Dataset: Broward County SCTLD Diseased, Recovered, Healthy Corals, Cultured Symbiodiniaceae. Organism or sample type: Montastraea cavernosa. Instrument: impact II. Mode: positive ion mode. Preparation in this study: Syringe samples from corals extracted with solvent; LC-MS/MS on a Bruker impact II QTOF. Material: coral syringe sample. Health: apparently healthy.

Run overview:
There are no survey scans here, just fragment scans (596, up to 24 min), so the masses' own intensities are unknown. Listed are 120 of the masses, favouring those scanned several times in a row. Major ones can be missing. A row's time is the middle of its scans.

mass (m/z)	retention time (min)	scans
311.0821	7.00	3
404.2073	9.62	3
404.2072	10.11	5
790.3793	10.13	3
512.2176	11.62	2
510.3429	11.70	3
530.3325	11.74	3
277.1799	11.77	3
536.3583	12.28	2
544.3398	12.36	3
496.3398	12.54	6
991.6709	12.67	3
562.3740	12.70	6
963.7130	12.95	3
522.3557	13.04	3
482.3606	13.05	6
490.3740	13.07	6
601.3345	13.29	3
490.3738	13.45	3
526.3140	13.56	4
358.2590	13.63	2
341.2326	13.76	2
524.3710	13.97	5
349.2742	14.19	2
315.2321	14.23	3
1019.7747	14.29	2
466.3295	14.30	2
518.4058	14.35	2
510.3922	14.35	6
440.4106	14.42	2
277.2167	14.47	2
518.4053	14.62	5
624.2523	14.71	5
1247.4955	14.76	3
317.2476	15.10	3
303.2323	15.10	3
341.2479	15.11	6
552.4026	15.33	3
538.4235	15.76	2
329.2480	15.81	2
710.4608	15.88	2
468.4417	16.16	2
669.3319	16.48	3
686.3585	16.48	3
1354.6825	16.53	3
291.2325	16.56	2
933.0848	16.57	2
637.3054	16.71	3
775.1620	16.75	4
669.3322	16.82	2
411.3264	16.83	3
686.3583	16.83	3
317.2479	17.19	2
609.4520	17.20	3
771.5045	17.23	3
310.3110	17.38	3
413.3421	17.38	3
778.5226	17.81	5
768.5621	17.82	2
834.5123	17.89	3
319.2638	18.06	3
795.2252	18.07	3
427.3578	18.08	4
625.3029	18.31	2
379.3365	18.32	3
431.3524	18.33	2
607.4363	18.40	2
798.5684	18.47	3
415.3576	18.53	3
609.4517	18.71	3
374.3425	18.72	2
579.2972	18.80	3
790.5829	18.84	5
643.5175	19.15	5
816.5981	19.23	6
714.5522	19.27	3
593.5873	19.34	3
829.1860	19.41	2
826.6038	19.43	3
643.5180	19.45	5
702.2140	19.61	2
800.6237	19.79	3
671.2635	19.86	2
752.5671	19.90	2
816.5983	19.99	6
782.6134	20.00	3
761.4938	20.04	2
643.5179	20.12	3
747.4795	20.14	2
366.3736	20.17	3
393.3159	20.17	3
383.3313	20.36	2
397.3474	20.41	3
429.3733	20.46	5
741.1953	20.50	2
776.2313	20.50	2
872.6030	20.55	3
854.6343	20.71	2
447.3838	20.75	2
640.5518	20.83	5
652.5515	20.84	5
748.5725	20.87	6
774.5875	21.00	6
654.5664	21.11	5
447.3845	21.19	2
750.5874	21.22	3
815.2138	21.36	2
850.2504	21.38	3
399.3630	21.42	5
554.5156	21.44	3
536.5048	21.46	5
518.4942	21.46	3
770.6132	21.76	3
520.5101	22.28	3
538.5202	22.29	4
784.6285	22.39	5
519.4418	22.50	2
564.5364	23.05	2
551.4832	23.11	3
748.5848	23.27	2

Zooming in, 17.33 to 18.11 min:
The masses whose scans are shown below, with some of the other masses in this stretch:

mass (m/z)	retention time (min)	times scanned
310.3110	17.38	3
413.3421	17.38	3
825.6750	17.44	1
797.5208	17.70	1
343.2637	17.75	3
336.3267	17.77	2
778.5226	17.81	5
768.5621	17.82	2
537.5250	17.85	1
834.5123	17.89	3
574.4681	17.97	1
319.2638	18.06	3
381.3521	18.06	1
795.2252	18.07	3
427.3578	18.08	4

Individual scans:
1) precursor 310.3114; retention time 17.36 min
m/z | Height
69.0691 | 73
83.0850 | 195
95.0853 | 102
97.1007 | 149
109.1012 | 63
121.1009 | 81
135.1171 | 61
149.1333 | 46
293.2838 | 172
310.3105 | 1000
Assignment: Ion formula C20H40NO+; adduct and structure open. Estimated probability 1.00.

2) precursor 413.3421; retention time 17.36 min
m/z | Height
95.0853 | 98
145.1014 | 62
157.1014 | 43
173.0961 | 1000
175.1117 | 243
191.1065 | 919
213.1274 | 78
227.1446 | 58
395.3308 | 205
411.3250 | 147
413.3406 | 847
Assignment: C28H45O2+; most likely C28H44O2 as [M+H]+. No structure assigned. Estimated probability 0.97. Likely class: Steroids and steroid derivatives.
Chance of each structure for C28H44O2 [M+H]+: CC(C)C(C)CCC(C)C1CCC2C3=C(CCC21C)C1(C)CCC(O)CC1=CC3=O (in silico) 0.20; none of these 0.80

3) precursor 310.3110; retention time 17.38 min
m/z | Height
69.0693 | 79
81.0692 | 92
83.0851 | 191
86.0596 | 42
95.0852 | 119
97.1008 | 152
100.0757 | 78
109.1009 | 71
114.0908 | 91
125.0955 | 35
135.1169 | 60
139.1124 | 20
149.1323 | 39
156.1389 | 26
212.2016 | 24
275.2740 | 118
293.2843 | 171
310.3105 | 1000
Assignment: Mass differences fit NH3 to 293.2843, H2O + NH3 to 275.2740. C20H40NO+; most likely C20H39NO as [M+H]+. No structure assigned. Estimated probability 0.84.

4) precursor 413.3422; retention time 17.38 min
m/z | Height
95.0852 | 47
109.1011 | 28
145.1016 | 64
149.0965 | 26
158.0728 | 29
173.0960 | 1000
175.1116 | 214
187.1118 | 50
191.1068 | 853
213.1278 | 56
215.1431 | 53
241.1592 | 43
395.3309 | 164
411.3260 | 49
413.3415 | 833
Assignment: Ion formula C28H45O2+; adduct and structure open. Estimated probability 1.00. Likely class: Steroids and steroid derivatives.

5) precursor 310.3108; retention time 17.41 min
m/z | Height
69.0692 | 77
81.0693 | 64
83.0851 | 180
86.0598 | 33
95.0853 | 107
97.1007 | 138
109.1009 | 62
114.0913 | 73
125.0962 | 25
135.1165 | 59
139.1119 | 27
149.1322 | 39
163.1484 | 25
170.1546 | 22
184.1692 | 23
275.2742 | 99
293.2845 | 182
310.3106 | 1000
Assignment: Mass differences fit NH3 to 293.2845, H2O + NH3 to 275.2742. Tentatively the lipid FA 20:1 amide (C20H39NO, [M+H]+). Estimated probability 0.50.

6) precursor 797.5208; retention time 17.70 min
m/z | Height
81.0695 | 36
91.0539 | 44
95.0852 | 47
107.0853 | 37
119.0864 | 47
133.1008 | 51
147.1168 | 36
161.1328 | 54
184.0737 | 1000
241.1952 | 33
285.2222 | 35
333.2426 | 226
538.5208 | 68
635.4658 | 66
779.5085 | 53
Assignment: Low-mass fragments fit 161.1328 C12H17+, 133.1008 C10H13+. Formula: undetermined. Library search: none.

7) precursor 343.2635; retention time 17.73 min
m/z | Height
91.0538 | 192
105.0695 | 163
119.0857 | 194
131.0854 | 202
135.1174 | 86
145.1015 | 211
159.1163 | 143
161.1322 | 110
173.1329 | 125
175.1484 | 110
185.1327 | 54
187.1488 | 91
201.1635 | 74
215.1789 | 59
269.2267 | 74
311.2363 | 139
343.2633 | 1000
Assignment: Ion formula C23H35O2+; adduct and structure open. Estimated probability 1.00.

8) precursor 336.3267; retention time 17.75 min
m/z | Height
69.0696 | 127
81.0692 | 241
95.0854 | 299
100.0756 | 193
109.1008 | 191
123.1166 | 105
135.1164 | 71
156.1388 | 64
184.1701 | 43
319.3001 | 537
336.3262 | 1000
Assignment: Mass differences fit NH3 to 319.3001. Tentatively the lipid FA 22:2 amide (C22H41NO, [M+H]+). Estimated probability 0.60.

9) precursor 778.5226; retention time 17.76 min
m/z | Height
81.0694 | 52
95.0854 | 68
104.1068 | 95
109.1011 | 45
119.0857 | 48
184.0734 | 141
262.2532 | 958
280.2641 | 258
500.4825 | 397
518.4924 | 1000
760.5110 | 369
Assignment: Mass differences fit H2O to 760.5110. Low-mass fragments fit 104.1068 C5H14NO+, 95.0854 C7H11+, 81.0694 C6H9+. Formula: undetermined. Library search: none.

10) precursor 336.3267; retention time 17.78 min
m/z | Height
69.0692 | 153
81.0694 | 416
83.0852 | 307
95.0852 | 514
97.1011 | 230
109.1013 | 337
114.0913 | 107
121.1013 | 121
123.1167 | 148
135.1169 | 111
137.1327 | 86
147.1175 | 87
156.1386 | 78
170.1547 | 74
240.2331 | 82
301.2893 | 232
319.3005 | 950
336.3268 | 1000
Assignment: Mass differences fit NH3 to 319.3005, H2O + NH3 to 301.2893. Ion formula C22H42NO+; adduct and structure open. Estimated probability 0.98.

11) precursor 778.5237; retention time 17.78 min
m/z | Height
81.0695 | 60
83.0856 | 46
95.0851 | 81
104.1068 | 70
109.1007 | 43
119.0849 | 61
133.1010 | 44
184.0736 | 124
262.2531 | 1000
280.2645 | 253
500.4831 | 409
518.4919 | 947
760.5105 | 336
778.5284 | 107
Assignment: Mass differences fit H2O to 760.5105. Low-mass fragments fit 119.0849 C9H11+, 104.1068 C5H14NO+, 95.0851 C7H11+, 81.0695 C6H9+. Formula: undetermined. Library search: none.

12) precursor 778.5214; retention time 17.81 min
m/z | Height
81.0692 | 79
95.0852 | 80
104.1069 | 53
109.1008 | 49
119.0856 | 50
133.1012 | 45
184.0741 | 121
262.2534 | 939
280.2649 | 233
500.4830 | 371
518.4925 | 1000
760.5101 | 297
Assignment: Mass differences fit H2O to 760.5101. Low-mass fragments fit 104.1069 C5H14NO+, 95.0852 C7H11+, 81.0692 C6H9+. Formula: undetermined. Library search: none.

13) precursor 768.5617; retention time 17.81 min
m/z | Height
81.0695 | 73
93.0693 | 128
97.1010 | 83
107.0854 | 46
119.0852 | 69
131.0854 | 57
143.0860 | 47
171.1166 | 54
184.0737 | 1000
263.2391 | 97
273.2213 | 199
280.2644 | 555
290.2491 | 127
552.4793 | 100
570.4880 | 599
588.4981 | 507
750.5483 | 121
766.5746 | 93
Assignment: Mass differences fit H2O to 750.5483, C6H12O6 to 588.4981. Low-mass fragments fit 131.0854 C10H11+, 119.0852 C9H11+, 97.1010 C7H13+, 93.0693 C7H9+, 81.0695 C6H9+. Formula: undetermined. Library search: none.

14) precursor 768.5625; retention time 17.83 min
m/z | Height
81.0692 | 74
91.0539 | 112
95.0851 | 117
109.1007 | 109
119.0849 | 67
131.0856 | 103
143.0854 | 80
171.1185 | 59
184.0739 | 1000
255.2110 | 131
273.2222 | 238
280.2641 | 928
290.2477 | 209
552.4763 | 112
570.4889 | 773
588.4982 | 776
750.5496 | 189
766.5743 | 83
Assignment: Mass differences fit H2O to 750.5496, C6H12O6 to 588.4982. Low-mass fragments fit 143.0854 C11H11+, 131.0856 C10H11+, 109.1007 C8H13+, 95.0851 C7H11+, 91.0539 C7H7+. Formula: undetermined. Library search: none.

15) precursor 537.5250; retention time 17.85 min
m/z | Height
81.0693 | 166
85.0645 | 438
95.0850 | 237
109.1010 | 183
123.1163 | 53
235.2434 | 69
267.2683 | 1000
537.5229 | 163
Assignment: Level 4: C35H68O3 | [M+H]+.

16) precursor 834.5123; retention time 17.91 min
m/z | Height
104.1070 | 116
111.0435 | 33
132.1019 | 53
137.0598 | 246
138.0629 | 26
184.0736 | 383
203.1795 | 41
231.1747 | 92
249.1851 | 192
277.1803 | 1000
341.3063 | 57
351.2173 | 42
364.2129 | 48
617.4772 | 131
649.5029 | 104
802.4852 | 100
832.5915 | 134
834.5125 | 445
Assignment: Mass differences fit CH4O to 802.4852. Low-mass fragments fit 137.0598 C8H9O2+, 132.1019 C6H14NO2+, 104.1070 C5H14NO+. Formula: undetermined. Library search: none.

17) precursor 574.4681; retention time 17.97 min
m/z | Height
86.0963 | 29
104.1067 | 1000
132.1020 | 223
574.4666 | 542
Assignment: Tentatively CCCCCCCCCCCCCCCCCCCCCC(=O)OCC(O)COC(OCC[N+](C)(C)C)C(=O)[O-] or a related isomer (C32H63NO7, [M+H]+). Estimated probability 0.53. Likely class: Organonitrogen compounds.

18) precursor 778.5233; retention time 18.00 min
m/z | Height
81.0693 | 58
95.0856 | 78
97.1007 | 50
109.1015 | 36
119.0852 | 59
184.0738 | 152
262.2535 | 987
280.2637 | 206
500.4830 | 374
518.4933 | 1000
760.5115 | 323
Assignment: Mass differences fit H2O to 760.5115. Low-mass fragments fit 119.0852 C9H11+, 97.1007 C7H13+, 95.0856 C7H11+, 81.0693 C6H9+. Formula: undetermined. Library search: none.

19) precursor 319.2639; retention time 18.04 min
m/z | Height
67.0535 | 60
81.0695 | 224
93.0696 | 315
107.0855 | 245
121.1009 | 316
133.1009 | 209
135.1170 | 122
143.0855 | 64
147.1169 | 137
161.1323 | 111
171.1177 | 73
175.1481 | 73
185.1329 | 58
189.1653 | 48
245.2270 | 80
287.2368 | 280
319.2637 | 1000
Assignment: Ion formula C21H35O2+; adduct and structure open. Estimated probability 1.00.

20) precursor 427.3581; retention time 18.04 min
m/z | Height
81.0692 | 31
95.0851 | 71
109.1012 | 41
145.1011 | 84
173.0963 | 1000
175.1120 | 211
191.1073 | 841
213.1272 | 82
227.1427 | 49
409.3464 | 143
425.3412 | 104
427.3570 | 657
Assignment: C29H47O2+; most likely C29H46O2 as [M+H]+. No structure assigned. Estimated probability 0.97. Likely class: Steroids and steroid derivatives.
Chance of each structure for C29H46O2 [M+H]+: CCC(CCC(C)C1CCC2C3=C(CCC21C)C1(C)CCC(O)CC1=CC3=O)C(C)C 0.31; none of these 0.69

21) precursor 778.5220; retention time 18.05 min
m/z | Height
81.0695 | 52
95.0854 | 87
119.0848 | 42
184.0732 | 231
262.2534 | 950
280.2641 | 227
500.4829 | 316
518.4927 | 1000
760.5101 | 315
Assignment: Mass differences fit H2O to 760.5101. Low-mass fragments fit 95.0854 C7H11+, 81.0695 C6H9+. Formula: undetermined. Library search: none.

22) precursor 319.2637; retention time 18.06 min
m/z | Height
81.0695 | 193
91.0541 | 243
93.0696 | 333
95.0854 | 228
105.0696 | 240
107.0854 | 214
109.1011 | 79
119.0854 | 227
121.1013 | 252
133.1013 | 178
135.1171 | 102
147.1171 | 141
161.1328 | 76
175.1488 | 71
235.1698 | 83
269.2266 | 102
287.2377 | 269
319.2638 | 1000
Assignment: Mass differences fit CH4O to 287.2377. Tentatively the lipid FA 20:3;O methyl ester (C21H36O3, [M+H-H2O]+). Estimated probability 0.72.

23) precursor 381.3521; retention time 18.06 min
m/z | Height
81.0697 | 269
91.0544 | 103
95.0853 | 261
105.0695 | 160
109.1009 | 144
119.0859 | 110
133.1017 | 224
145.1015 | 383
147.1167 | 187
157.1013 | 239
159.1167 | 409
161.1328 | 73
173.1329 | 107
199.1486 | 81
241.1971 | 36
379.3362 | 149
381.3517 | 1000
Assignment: Ion formula C28H45+; adduct and structure open. Estimated probability 0.97.

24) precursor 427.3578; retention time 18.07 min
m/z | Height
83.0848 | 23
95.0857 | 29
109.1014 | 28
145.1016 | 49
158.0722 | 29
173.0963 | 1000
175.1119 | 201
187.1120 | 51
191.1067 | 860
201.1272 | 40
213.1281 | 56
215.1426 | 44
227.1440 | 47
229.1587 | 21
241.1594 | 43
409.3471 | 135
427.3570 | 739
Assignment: C29H47O2+; most likely C29H46O2 as [M+H]+. No structure assigned. Estimated probability 0.96. Likely class: Steroids and steroid derivatives.
Chance of each structure for C29H46O2 [M+H]+: CCC(CCC(C)C1CCC2C3=C(CCC21C)C1(C)CCC(O)CC1=CC3=O)C(C)C 0.31; none of these 0.69

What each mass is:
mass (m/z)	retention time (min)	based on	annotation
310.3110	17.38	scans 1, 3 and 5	tentatively FA 20:1 amide, C20H39NO [M+H]+
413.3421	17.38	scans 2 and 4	probably C28H44O2 [M+H]+
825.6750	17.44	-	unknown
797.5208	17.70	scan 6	unknown
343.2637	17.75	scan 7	C23H35O2+
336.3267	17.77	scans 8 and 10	tentatively FA 22:2 amide, C22H41NO [M+H]+, usually a lab contaminant
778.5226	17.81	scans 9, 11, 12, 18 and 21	unknown
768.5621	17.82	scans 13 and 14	unknown
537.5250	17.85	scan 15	probably C35H68O3 [M+H]+
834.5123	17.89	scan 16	unknown
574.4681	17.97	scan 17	tentatively CCCCCCCCCCCCCCCCCCCCCC(=O)OCC(O)COC(OCC[N+](C)(C)C)C(=O)[O-] or an isomer, C32H63NO7 [M+H]+
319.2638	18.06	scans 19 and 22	tentatively FA 20:3;O methyl ester, C21H36O3 [M+H-H2O]+
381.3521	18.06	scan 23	C28H45+
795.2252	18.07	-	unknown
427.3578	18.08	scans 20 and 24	probably C29H46O2 [M+H]+